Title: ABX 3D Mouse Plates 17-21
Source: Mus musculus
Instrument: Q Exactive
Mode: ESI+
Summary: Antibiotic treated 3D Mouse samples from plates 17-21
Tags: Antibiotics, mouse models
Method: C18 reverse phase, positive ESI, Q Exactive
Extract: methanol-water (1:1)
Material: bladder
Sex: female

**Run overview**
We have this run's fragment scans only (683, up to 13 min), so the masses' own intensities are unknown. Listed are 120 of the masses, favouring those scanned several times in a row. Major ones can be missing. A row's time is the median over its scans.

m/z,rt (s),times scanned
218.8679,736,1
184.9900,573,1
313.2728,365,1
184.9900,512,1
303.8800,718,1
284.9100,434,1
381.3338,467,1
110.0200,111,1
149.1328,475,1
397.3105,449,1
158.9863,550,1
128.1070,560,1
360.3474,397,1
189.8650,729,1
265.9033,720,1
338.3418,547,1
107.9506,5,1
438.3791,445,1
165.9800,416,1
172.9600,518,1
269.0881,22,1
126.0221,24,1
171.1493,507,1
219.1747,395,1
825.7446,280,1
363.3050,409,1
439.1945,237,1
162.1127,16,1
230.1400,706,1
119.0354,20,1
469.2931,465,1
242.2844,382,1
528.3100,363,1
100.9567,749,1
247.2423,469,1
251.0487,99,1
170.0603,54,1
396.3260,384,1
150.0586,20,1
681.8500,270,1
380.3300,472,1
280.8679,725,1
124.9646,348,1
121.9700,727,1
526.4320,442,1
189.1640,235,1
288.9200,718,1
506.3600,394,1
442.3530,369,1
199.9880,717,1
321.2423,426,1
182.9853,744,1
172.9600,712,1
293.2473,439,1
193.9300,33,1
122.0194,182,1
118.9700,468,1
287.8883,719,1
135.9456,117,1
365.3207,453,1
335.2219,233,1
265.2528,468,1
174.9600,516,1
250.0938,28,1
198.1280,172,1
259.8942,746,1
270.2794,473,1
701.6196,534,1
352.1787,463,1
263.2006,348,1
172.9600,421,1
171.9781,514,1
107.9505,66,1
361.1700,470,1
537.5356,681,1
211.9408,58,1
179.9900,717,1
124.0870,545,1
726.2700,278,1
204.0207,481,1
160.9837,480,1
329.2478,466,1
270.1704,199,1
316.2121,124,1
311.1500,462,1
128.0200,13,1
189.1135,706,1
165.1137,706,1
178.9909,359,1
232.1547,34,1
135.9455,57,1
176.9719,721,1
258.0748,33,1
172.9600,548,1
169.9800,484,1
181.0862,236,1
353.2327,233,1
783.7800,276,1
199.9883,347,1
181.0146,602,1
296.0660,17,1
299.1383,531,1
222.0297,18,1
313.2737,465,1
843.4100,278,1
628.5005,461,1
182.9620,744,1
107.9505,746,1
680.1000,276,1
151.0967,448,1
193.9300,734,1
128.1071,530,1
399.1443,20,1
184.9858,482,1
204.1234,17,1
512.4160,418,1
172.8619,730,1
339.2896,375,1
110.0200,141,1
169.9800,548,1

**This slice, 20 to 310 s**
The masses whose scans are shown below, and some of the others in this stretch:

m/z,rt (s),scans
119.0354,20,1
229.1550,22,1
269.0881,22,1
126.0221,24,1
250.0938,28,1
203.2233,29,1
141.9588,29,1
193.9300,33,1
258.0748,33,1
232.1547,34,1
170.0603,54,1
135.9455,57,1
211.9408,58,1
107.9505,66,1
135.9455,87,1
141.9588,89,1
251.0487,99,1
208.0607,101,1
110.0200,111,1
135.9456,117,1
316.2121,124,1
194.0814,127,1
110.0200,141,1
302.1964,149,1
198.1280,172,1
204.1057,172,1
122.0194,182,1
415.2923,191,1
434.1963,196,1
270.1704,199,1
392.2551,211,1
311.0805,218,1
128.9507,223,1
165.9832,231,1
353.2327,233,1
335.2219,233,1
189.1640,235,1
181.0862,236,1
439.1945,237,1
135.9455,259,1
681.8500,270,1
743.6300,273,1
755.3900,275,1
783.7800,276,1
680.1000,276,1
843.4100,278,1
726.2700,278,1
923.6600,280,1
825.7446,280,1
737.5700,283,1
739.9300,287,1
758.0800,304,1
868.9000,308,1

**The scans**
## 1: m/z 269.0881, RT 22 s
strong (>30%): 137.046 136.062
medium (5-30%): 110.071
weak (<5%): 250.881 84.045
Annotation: [M+H]+ of C10H12N4O5: Inosine, O=c1nc[nH]c2c1ncn2C1OC(CO)C(O)C1O. Class: Purine nucleosides.
Assigned peaks:
- 137.046: C5H5N4O+ from *n1cnc2c(=O)nc[nH]c21
- 110.071: C5H8N3+
Possible structures for C10H12N4O5 [M+H]+ (probability):
- Inosine, O=c1nc[nH]c2c1ncn2C1OC(CO)C(O)C1O, p=0.91
- something else, p=0.09

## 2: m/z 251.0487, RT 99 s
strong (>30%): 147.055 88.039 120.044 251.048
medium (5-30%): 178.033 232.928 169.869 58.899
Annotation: C11H11N2O3S+; most likely C11H10N2O3S as [M+H]+. No structure assigned.
Assigned peaks:
- 251.048: C11H11N2O3S+ precursor
- 178.033: C9H8NOS+
- 147.055: C8H7N2O+
- 120.044: C7H6NO+
- 88.039: C3H6NO2+
Possible structures for C11H10N2O3S [M+H]+ (probability):
- O=C(O)C1CSC2(N1)C(=O)Nc1ccccc12, p=0.11
- O=C(O)C1CSC2Nc3ccccc3C(=O)N21 (in silico), p=0.07
- O=C(O)C1CSC(c2nc3ccccc3o2)N1 (in silico), p=0.06
- something else, p=0.76

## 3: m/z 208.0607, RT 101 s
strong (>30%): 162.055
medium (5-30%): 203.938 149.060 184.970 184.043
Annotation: C10H10NO4+; most likely C10H9NO4 as [M+H]+. No structure assigned.
Assigned peaks:
- 162.055: C9H8NO2+
- 149.060: C9H9O2+

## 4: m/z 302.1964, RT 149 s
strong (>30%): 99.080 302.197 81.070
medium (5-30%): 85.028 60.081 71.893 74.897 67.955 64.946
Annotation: Ion formula C15H28NO5+; adduct and structure open.
Assigned peaks:
- 302.197: C15H28NO5+ precursor
- 99.080: C6H11O+
- 85.028: C4H5O2+
- 81.070: C6H9+
- 60.081: C3H10N+

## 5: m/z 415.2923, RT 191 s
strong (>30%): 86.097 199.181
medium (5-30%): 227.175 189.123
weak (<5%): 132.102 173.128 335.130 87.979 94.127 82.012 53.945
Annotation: C20H39N4O5+; most likely C20H38N4O5 as [M+H]+. No structure assigned. Class: Polypeptides.
Assigned peaks:
- 199.181: C11H23N2O+
- 189.123: C8H17N2O3+
- 86.097: C5H12N+

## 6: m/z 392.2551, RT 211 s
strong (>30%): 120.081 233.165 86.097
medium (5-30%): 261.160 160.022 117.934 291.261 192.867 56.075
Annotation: Tentatively Phe-Leu-Ile, CCC(C)C(NC(=O)C(CC(C)C)NC(=O)C(N)Cc1ccccc1)C(=O)O or a related isomer (C21H33N3O4, [M+H]+). Class: Polypeptides.
Assigned peaks:
- 261.160: C15H21N2O2+
- 233.165: C14H21N2O+
- 120.081: C8H10N+
- 86.097: C5H12N+

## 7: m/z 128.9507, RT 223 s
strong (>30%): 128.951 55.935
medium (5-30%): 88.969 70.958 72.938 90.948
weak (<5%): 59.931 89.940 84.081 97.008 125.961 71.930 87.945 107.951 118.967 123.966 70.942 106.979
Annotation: Likely inorganic or metal-containing ion.

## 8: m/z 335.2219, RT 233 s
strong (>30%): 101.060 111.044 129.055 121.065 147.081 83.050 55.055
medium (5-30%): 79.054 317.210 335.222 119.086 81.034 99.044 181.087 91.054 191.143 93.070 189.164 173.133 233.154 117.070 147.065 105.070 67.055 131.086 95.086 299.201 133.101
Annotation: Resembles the [M+H]+ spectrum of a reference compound (CCC=CCC(O)C=CC1C(O)CC2OC(=CCCCC(=O)O)CC21, m/z 351.2166); the precursor differs by -O. Formula C20H30O4, [M+H]+. The formula is firmer than the structure.
Assigned peaks:
- 335.222: C20H31O4+ precursor
- 317.210: C20H29O3+
- 299.201: C20H27O2+
- 181.087: C10H13O3+
- 147.081: C10H11O+
- 147.065: C6H11O4+
- 131.086: C10H11+
- 129.055: C6H9O3+
- 121.065: C8H9O+
- 119.086: C9H11+
- 117.070: C9H9+
- 111.044: C6H7O2+
- 105.070: C8H9+
- 101.060: C5H9O2+
- 95.086: C7H11+
- 93.070: C7H9+
- 91.054: C7H7+
- 83.050: C5H7O+
- 79.054: C6H7+
- 67.055: C5H7+
- 55.055: C4H7+

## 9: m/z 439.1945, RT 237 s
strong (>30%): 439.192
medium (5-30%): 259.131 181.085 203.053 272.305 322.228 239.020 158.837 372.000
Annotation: Ion formula probably C20H32NaO9+.

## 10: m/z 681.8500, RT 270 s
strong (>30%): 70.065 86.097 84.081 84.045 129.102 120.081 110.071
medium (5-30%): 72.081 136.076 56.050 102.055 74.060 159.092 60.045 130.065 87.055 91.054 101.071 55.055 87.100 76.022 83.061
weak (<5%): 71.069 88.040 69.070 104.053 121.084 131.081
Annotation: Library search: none. Formula: undetermined. Small ions: 159.092 C10H11N2+, 136.076 C8H10NO+, 130.065 C9H8N+, 129.102 C6H13N2O+, 120.081 C8H10N+, 110.071 C5H8N3+, 102.055 C4H8NO2+, 101.071 C4H9N2O+, 91.054 C7H7+, 87.055 C3H7N2O+, 86.097 C5H12N+, 84.081 C5H10N+, 84.045 C4H6NO+, 83.061 C4H7N2+, 74.060 C3H8NO+, 72.081 C4H10N+, 70.065 C4H8N+, 60.045 C2H6NO+, 56.050 C3H6N+, 55.055 C4H7+.

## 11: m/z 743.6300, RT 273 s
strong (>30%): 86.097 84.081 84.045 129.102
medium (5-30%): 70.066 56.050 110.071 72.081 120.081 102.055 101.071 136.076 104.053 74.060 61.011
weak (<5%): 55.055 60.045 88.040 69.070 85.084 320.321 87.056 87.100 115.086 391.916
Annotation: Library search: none. Ranked ion formulas (unconfirmed): C46H83N2O5+ 0.40. Small ions: 136.076 C8H10NO+, 129.102 C6H13N2O+, 120.081 C8H10N+, 110.071 C5H8N3+, 102.055 C4H8NO2+, 101.071 C4H9N2O+, 86.097 C5H12N+, 84.081 C5H10N+, 84.045 C4H6NO+, 74.060 C3H8NO+, 72.081 C4H10N+, 70.066 C4H8N+, 56.050 C3H6N+.

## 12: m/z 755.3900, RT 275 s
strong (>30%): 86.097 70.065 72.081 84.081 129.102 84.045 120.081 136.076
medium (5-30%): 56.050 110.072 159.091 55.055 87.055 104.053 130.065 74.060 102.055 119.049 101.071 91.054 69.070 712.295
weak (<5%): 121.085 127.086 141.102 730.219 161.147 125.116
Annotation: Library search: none. Ranked ion formulas (unconfirmed): C36H59N4O11S+ 0.15. Small ions: 159.091 C10H11N2+, 136.076 C8H10NO+, 130.065 C9H8N+, 129.102 C6H13N2O+, 120.081 C8H10N+, 119.049 C8H7O+, 110.072 C5H8N3+, 102.055 C4H8NO2+, 101.071 C4H9N2O+, 91.054 C7H7+, 87.055 C3H7N2O+, 86.097 C5H12N+, 84.081 C5H10N+, 84.045 C4H6NO+, 74.060 C3H8NO+, 72.081 C4H10N+, 70.065 C4H8N+, 69.070 C5H9+, 56.050 C3H6N+, 55.055 C4H7+.

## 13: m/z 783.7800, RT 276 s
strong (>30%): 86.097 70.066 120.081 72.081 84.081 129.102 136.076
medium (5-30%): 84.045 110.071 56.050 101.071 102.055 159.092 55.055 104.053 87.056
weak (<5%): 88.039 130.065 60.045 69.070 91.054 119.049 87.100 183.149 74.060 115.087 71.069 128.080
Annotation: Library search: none. Formula: undetermined. Small ions: 159.092 C10H11N2+, 136.076 C8H10NO+, 129.102 C6H13N2O+, 120.081 C8H10N+, 110.071 C5H8N3+, 102.055 C4H8NO2+, 101.071 C4H9N2O+, 87.056 C3H7N2O+, 86.097 C5H12N+, 84.081 C5H10N+, 84.045 C4H6NO+, 72.081 C4H10N+, 70.066 C4H8N+, 56.050 C3H6N+, 55.055 C4H7+.

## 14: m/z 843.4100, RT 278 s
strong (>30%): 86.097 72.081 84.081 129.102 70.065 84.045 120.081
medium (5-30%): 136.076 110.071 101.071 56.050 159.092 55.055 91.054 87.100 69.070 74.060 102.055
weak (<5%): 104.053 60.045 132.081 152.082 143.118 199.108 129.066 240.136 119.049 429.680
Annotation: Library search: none. Formula: undetermined. Small ions: 159.092 C10H11N2+, 136.076 C8H10NO+, 129.102 C6H13N2O+, 120.081 C8H10N+, 110.071 C5H8N3+, 102.055 C4H8NO2+, 101.071 C4H9N2O+, 91.054 C7H7+, 86.097 C5H12N+, 84.081 C5H10N+, 84.045 C4H6NO+, 74.060 C3H8NO+, 72.081 C4H10N+, 70.065 C4H8N+, 69.070 C5H9+, 56.050 C3H6N+, 55.055 C4H7+.

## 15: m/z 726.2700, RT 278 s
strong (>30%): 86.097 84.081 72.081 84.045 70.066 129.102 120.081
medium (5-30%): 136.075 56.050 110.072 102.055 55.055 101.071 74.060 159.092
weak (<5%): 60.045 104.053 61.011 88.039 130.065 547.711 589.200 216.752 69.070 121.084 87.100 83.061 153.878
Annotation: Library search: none. Ranked ion formulas (unconfirmed): C36H44N3O11S+ 0.15. Small ions: 159.092 C10H11N2+, 136.075 C8H10NO+, 129.102 C6H13N2O+, 120.081 C8H10N+, 110.072 C5H8N3+, 102.055 C4H8NO2+, 101.071 C4H9N2O+, 86.097 C5H12N+, 84.081 C5H10N+, 84.045 C4H6NO+, 74.060 C3H8NO+, 72.081 C4H10N+, 70.066 C4H8N+, 56.050 C3H6N+, 55.055 C4H7+.

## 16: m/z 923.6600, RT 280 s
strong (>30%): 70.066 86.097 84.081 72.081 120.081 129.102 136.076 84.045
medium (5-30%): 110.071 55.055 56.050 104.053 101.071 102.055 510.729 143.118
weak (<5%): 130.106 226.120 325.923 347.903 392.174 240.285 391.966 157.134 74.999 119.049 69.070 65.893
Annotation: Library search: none. Formula: undetermined. Small ions: 143.118 C7H15N2O+, 136.076 C8H10NO+, 129.102 C6H13N2O+, 120.081 C8H10N+, 110.071 C5H8N3+, 102.055 C4H8NO2+, 101.071 C4H9N2O+, 86.097 C5H12N+, 84.081 C5H10N+, 84.045 C4H6NO+, 72.081 C4H10N+, 70.066 C4H8N+, 56.050 C3H6N+, 55.055 C4H7+.

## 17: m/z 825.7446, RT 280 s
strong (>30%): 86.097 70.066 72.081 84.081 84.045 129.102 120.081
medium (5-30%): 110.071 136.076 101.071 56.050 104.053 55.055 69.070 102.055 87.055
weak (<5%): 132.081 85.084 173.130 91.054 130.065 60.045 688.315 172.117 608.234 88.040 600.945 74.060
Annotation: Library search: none. Formula: undetermined. Small ions: 136.076 C8H10NO+, 129.102 C6H13N2O+, 120.081 C8H10N+, 110.071 C5H8N3+, 102.055 C4H8NO2+, 101.071 C4H9N2O+, 87.055 C3H7N2O+, 86.097 C5H12N+, 84.081 C5H10N+, 84.045 C4H6NO+, 72.081 C4H10N+, 70.066 C4H8N+, 69.070 C5H9+, 56.050 C3H6N+, 55.055 C4H7+.

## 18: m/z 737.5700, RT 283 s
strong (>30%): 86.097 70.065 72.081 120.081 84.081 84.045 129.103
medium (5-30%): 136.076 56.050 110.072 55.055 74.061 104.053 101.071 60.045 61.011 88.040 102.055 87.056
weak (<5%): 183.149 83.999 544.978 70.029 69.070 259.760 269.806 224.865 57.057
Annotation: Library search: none. Formula: undetermined. Small ions: 136.076 C8H10NO+, 129.103 C6H13N2O+, 120.081 C8H10N+, 110.072 C5H8N3+, 102.055 C4H8NO2+, 101.071 C4H9N2O+, 88.040 C3H6NO2+, 87.056 C3H7N2O+, 86.097 C5H12N+, 84.081 C5H10N+, 84.045 C4H6NO+, 74.061 C3H8NO+, 72.081 C4H10N+, 70.065 C4H8N+, 60.045 C2H6NO+, 56.050 C3H6N+, 55.055 C4H7+.

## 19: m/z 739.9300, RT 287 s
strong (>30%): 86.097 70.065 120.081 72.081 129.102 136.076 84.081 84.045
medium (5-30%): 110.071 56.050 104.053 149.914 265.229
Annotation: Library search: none. Formula: undetermined. Small ions: 136.076 C8H10NO+, 120.081 C8H10N+, 110.071 C5H8N3+, 86.097 C5H12N+, 84.081 C5H10N+, 84.045 C4H6NO+, 72.081 C4H10N+, 70.065 C4H8N+, 56.050 C3H6N+.

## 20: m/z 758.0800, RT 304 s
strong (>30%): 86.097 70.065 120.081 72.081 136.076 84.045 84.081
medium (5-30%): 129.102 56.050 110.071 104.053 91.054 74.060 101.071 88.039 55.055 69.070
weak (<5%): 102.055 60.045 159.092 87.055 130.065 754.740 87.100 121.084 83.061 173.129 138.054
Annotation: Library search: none. Formula: undetermined. Small ions: 136.076 C8H10NO+, 129.102 C6H13N2O+, 120.081 C8H10N+, 110.071 C5H8N3+, 101.071 C4H9N2O+, 91.054 C7H7+, 88.039 C3H6NO2+, 86.097 C5H12N+, 84.081 C5H10N+, 84.045 C4H6NO+, 74.060 C3H8NO+, 72.081 C4H10N+, 70.065 C4H8N+, 69.070 C5H9+, 56.050 C3H6N+, 55.055 C4H7+.

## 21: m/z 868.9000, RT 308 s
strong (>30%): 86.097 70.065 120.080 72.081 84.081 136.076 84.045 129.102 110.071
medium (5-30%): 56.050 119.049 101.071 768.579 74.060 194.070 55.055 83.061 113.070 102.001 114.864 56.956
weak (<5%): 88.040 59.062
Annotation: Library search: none. Formula: undetermined. Small ions: 136.076 C8H10NO+, 129.102 C6H13N2O+, 120.080 C8H10N+, 110.071 C5H8N3+, 101.071 C4H9N2O+, 86.097 C5H12N+, 84.081 C5H10N+, 84.045 C4H6NO+, 83.061 C4H7N2+, 74.060 C3H8NO+, 72.081 C4H10N+, 70.065 C4H8N+, 56.050 C3H6N+, 55.055 C4H7+.

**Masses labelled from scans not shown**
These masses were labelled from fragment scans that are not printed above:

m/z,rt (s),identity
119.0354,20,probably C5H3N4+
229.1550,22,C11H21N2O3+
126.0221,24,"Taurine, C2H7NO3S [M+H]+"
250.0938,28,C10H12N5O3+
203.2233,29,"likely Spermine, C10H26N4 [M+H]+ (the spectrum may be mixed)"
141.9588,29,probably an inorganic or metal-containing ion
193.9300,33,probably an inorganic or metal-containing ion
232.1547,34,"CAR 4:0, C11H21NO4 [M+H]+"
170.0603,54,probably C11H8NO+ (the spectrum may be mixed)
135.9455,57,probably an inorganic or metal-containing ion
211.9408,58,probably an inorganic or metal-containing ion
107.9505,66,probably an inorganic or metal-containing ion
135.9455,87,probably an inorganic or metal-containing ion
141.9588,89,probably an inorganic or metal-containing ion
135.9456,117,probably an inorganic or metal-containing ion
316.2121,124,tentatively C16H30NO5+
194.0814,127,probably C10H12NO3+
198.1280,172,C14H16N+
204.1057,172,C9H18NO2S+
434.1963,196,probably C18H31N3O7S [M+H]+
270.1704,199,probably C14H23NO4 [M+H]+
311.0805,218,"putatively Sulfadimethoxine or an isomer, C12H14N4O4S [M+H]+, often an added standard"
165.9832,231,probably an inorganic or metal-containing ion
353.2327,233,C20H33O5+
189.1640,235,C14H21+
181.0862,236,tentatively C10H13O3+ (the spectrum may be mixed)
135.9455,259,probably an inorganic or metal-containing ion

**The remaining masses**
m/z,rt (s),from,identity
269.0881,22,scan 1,"Inosine, C10H12N4O5 [M+H]+"
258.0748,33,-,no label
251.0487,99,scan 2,probably C11H10N2O3S [M+H]+
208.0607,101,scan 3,probably C10H9NO4 [M+H]+
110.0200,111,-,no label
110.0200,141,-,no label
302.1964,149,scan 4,C15H28NO5+
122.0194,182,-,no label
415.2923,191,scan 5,probably C20H38N4O5 [M+H]+
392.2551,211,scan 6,"tentatively Phe-Leu-Ile or an isomer, C21H33N3O4 [M+H]+"
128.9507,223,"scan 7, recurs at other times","probably an inorganic or metal-containing ion (perhaps background, or a peak's tail)"
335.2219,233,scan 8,probably C20H30O4 [M+H]+
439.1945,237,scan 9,tentatively C20H32NaO9+
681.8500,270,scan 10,no label
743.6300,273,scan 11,no label
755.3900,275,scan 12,no label
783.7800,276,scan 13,no label
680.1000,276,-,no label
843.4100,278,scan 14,no label
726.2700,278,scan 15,no label
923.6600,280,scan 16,no label
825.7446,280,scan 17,no label
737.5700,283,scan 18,no label
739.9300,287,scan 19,no label
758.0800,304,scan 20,no label
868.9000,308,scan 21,no label